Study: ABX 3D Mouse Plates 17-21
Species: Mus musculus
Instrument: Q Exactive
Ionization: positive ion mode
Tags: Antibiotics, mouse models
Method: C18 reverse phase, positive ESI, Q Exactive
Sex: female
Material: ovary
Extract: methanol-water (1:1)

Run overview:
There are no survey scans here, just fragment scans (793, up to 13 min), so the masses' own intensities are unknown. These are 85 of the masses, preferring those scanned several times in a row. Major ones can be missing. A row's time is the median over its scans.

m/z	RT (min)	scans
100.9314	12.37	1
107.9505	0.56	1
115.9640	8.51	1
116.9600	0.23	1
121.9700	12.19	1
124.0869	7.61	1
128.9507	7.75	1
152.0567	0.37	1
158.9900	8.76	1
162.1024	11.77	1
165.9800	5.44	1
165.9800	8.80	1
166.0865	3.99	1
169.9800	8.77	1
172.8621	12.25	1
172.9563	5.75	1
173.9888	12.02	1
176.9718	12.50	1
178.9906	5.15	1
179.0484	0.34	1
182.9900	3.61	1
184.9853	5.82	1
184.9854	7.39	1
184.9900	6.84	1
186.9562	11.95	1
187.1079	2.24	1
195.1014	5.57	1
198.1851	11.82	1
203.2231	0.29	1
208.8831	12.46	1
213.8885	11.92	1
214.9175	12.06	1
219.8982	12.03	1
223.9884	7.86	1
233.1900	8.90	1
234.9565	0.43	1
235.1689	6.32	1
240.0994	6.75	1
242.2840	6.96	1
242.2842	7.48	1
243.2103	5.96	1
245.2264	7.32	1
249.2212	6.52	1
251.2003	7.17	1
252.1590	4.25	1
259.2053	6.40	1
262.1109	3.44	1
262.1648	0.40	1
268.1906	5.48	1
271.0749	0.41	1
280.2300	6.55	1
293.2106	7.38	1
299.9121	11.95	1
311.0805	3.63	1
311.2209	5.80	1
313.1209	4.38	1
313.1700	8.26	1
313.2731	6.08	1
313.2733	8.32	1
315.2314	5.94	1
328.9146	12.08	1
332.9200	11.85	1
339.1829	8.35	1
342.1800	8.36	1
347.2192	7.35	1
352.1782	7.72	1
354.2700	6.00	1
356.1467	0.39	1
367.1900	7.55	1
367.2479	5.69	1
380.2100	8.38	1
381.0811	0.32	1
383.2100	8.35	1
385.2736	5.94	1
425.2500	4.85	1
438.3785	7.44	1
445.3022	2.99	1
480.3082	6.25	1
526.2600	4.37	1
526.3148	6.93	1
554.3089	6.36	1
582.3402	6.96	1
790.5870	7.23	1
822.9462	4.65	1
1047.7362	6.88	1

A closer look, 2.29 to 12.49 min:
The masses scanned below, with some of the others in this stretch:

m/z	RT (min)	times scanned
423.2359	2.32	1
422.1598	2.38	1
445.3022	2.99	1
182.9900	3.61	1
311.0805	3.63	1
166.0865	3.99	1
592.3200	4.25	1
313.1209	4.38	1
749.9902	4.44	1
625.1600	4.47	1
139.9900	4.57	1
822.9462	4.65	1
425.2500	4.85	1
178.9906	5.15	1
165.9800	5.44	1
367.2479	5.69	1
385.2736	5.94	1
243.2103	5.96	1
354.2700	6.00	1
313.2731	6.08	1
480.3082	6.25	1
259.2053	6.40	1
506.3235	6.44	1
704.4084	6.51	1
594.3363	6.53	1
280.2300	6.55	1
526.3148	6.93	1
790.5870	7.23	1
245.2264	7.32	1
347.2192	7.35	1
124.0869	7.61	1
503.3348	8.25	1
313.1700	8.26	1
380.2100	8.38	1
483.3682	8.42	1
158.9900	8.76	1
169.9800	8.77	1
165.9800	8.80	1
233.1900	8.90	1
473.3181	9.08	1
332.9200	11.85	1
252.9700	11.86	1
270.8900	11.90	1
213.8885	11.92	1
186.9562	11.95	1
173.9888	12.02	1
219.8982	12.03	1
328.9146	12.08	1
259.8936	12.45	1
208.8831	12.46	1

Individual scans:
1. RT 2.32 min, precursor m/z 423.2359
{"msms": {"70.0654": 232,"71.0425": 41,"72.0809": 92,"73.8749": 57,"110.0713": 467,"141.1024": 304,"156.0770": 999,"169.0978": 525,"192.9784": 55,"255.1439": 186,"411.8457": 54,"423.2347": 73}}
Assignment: C19H31N6O5+; most likely C19H30N6O5 as [M+H]+. No structure assigned. Estimated probability 0.87. Likely class: Polypeptides.
Peak formulas, by exact mass: 70.0654 C4H8N+; 72.0809 C4H10N+; 110.0713 C5H8N3+; 141.1024 C7H13N2O+; 156.0770 C6H10N3O2+; 169.0978 C8H13N2O2+; 423.2347 precursor
Possible structures for C19H30N6O5 [M+H]+ (probability): 0.13 CC(NC(=O)C1CCCN1)C(=O)NC(C(=O)NC(Cc1cnc[nH]1)C(=O)O)C(C)C (in silico); 0.08 CC(N)C(=O)N1CCCC1C(=O)NC(C(=O)NC(Cc1cnc[nH]1)C(=O)O)C(C)C (in silico); 0.79 none of these

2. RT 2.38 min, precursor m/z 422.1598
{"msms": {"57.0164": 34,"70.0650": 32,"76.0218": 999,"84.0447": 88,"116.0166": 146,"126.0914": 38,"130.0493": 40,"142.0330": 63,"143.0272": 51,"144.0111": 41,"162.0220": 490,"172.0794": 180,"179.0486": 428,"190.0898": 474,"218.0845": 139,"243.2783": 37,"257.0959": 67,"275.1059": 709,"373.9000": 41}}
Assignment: By mass alone: 84.0447 C4H6NO+. Ranked ion formulas (unconfirmed): C16H28N3O8S+, score 0.11. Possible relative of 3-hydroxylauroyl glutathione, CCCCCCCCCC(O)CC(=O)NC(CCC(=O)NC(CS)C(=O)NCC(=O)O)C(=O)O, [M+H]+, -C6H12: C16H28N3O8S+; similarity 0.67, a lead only.

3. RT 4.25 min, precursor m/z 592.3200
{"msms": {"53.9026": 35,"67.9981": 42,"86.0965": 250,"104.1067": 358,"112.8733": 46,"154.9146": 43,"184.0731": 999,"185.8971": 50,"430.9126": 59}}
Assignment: Best ion formula, uncertain: C26H52NNaO10P+. Another ion of the same compound would help confirm this. Estimated probability 0.58.
Peak formulas, by exact mass: 86.0965 C5H12N+; 104.1067 C5H14NO+

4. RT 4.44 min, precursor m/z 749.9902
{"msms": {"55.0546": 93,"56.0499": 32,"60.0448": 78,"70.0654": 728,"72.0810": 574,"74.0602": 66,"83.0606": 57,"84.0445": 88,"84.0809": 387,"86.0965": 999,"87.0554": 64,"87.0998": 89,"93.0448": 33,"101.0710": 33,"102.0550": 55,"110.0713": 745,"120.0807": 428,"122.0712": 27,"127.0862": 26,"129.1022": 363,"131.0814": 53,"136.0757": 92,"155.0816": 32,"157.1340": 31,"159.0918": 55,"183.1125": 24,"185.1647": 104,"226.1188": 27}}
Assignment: By mass alone: 159.0918 C10H11N2+, 136.0757 C8H10NO+, 131.0814 C5H11N2O2+, 129.1022 C6H13N2O+, 120.0807 C8H10N+, 110.0713 C5H8N3+, 102.0550 C4H8NO2+, 87.0554 C3H7N2O+, 86.0965 C5H12N+, 84.0809 C5H10N+, 84.0445 C4H6NO+, 83.0606 C4H7N2+, 74.0602 C3H8NO+, 72.0810 C4H10N+, 70.0654 C4H8N+, 60.0448 C2H6NO+, 55.0546 C4H7+. Possible markers: 120.0807 (phenylalanine immonium), 110.0713 (histidine immonium), 86.0965 (leucine or isoleucine immonium).

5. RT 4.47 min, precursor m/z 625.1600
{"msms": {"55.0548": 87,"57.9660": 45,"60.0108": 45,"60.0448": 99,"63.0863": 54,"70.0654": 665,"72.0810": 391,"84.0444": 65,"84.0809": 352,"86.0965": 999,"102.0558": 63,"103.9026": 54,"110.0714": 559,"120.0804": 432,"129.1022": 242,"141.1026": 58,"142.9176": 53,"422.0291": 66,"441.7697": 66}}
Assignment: By mass alone: 141.1026 C7H13N2O+, 129.1022 C6H13N2O+, 120.0804 C8H10N+, 110.0714 C5H8N3+, 86.0965 C5H12N+, 84.0809 C5H10N+, 84.0444 C4H6NO+, 72.0810 C4H10N+, 70.0654 C4H8N+, 60.0448 C2H6NO+. Possible markers: 120.0804 (phenylalanine immonium), 110.0714 (histidine immonium), 86.0965 (leucine or isoleucine immonium).

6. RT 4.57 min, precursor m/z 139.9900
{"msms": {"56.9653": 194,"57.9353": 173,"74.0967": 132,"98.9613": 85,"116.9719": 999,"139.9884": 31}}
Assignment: Likely inorganic or metal-containing ion. Estimated probability 0.80.

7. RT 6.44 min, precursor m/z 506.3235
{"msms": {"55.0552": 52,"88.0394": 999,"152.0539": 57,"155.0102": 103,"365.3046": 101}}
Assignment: Tentatively the lipid LPE 20:2 (C25H48NO7P, [M+H]+). Estimated probability 0.64.
Peak formulas, by exact mass: 55.0552 C4H7+; 88.0394 C3H6NO2+; 155.0102 C3H8O5P+; 365.3046 C23H41O3+

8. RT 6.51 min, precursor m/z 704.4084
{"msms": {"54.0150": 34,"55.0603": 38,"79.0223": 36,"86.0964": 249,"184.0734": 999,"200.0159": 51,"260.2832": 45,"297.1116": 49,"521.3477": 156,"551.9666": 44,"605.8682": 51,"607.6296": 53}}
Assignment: Best ion formula, uncertain: C33H64NNaO11P+. Estimated probability 0.59.
Peak formulas, by exact mass: 86.0964 C5H12N+; 200.0159 C5H7NNaO6+; 297.1116 C18H17O4+; 521.3477 C30H49O7+

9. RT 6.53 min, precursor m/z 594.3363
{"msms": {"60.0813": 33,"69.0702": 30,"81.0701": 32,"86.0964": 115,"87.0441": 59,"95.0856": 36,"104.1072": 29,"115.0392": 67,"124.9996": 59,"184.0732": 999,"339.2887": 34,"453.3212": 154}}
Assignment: By mass alone: 115.0392 C5H7O3+, 87.0441 C4H7O2+, 86.0964 C5H12N+. Ranked ion formulas (unconfirmed): C28H49N3NaO9+, score 0.11.

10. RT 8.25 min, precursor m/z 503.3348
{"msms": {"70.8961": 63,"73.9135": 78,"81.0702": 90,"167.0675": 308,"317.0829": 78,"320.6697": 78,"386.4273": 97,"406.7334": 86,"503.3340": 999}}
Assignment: Best ion formula, uncertain: C28H48NaO6+.

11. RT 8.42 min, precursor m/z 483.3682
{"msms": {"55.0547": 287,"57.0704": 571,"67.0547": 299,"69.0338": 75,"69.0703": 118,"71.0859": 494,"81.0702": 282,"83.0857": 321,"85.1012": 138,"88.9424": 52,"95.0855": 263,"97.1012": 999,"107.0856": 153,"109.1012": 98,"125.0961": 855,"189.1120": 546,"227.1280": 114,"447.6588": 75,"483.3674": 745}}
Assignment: Ranked ion formulas (unconfirmed): C28H51O6+, score 0.90. If right, neutral C28H50O6, [M+H]+. If C28H51O6+: fragment formulas: 227.1280 C12H19O4+, 189.1120 C9H17O4+, 125.0961 C8H13O+, 109.1012 C8H13+, 107.0856 C8H11+, 97.1012 C7H13+, 95.0855 C7H11+, 85.1012 C6H13+, 83.0857 C6H11+, 81.0702 C6H9+, 71.0859 C5H11+, 69.0703 C5H9+, 69.0338 C4H5O+, 67.0547 C5H7+, 57.0704 C4H9+, 55.0547 C4H7+.

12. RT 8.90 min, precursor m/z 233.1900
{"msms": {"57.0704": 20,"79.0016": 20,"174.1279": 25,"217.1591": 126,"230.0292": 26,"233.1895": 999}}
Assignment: C16H25O+; most likely C16H24O as [M+H]+. No structure assigned. Estimated probability 0.76.
Peak formulas, by exact mass: 57.0704 C4H9+; 217.1591 C15H21O+ (loss of CH4); 233.1895 precursor

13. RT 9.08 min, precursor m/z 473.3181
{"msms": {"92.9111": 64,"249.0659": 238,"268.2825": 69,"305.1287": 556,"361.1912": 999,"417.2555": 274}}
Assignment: C29H46O3P+; most likely C29H45O3P as [M+H]+. No structure assigned.

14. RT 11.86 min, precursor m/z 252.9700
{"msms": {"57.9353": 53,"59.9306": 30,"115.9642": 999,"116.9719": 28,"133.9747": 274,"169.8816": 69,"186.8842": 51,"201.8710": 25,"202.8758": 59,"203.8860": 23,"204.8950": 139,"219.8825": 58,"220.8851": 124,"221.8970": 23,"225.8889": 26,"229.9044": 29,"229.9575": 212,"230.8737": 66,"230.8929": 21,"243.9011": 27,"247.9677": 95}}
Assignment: Likely inorganic or metal-containing ion. Estimated probability 0.80.

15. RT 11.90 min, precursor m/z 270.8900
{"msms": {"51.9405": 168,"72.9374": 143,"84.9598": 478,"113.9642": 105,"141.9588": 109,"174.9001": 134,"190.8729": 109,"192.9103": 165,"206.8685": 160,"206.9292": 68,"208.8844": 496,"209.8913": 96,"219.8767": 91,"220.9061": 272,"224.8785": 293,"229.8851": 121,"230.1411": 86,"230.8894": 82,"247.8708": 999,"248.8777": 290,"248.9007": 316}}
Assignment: Likely inorganic or metal-containing ion. Estimated probability 0.80.

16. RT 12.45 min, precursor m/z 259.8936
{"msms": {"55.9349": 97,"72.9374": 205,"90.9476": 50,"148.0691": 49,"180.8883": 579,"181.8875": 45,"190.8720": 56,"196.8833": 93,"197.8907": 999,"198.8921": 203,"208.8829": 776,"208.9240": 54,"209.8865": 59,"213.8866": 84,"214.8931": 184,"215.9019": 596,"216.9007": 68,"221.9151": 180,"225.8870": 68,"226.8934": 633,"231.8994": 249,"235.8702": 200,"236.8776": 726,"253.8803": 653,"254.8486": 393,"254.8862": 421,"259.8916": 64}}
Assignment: Likely inorganic or metal-containing ion. Estimated probability 0.80.

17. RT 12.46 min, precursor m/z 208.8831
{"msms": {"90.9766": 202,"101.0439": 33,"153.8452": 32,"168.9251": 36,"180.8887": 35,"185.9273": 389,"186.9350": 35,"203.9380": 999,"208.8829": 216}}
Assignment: Likely inorganic or metal-containing ion. Estimated probability 0.80.

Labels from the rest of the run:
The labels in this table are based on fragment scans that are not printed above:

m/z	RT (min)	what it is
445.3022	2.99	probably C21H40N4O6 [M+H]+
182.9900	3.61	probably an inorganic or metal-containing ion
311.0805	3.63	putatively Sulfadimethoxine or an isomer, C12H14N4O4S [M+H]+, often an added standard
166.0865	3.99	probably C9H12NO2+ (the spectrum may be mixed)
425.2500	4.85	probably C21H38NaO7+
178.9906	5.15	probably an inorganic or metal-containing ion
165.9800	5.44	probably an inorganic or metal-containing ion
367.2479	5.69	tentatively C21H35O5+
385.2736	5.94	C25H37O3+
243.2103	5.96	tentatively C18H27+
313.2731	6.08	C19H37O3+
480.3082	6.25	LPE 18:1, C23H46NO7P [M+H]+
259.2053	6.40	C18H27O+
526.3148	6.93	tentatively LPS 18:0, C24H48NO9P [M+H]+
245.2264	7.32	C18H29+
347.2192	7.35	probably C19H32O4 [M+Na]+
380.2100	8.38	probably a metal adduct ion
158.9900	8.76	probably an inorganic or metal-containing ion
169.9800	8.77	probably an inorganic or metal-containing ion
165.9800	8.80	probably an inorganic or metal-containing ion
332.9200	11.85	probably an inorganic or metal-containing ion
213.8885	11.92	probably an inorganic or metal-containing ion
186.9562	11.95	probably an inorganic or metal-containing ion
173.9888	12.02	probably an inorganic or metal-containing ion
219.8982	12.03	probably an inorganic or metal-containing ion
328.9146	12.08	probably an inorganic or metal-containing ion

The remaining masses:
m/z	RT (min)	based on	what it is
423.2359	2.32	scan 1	probably C19H30N6O5 [M+H]+
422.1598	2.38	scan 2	no label
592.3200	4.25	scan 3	tentatively C26H52NNaO10P+
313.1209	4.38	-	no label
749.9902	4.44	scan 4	no label
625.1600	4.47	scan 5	no label
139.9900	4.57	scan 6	probably an inorganic or metal-containing ion
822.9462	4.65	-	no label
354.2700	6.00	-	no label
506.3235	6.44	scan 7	tentatively LPE 20:2, C25H48NO7P [M+H]+
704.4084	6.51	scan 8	tentatively C33H64NNaO11P+
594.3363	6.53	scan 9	no label
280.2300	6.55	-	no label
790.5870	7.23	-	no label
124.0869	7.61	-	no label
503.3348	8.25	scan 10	tentatively C28H48NaO6+
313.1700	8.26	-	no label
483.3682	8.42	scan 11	no label
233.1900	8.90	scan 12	probably C16H24O [M+H]+
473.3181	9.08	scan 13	probably C29H45O3P [M+H]+
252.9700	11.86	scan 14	probably an inorganic or metal-containing ion
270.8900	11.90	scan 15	probably an inorganic or metal-containing ion
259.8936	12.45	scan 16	probably an inorganic or metal-containing ion
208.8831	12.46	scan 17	probably an inorganic or metal-containing ion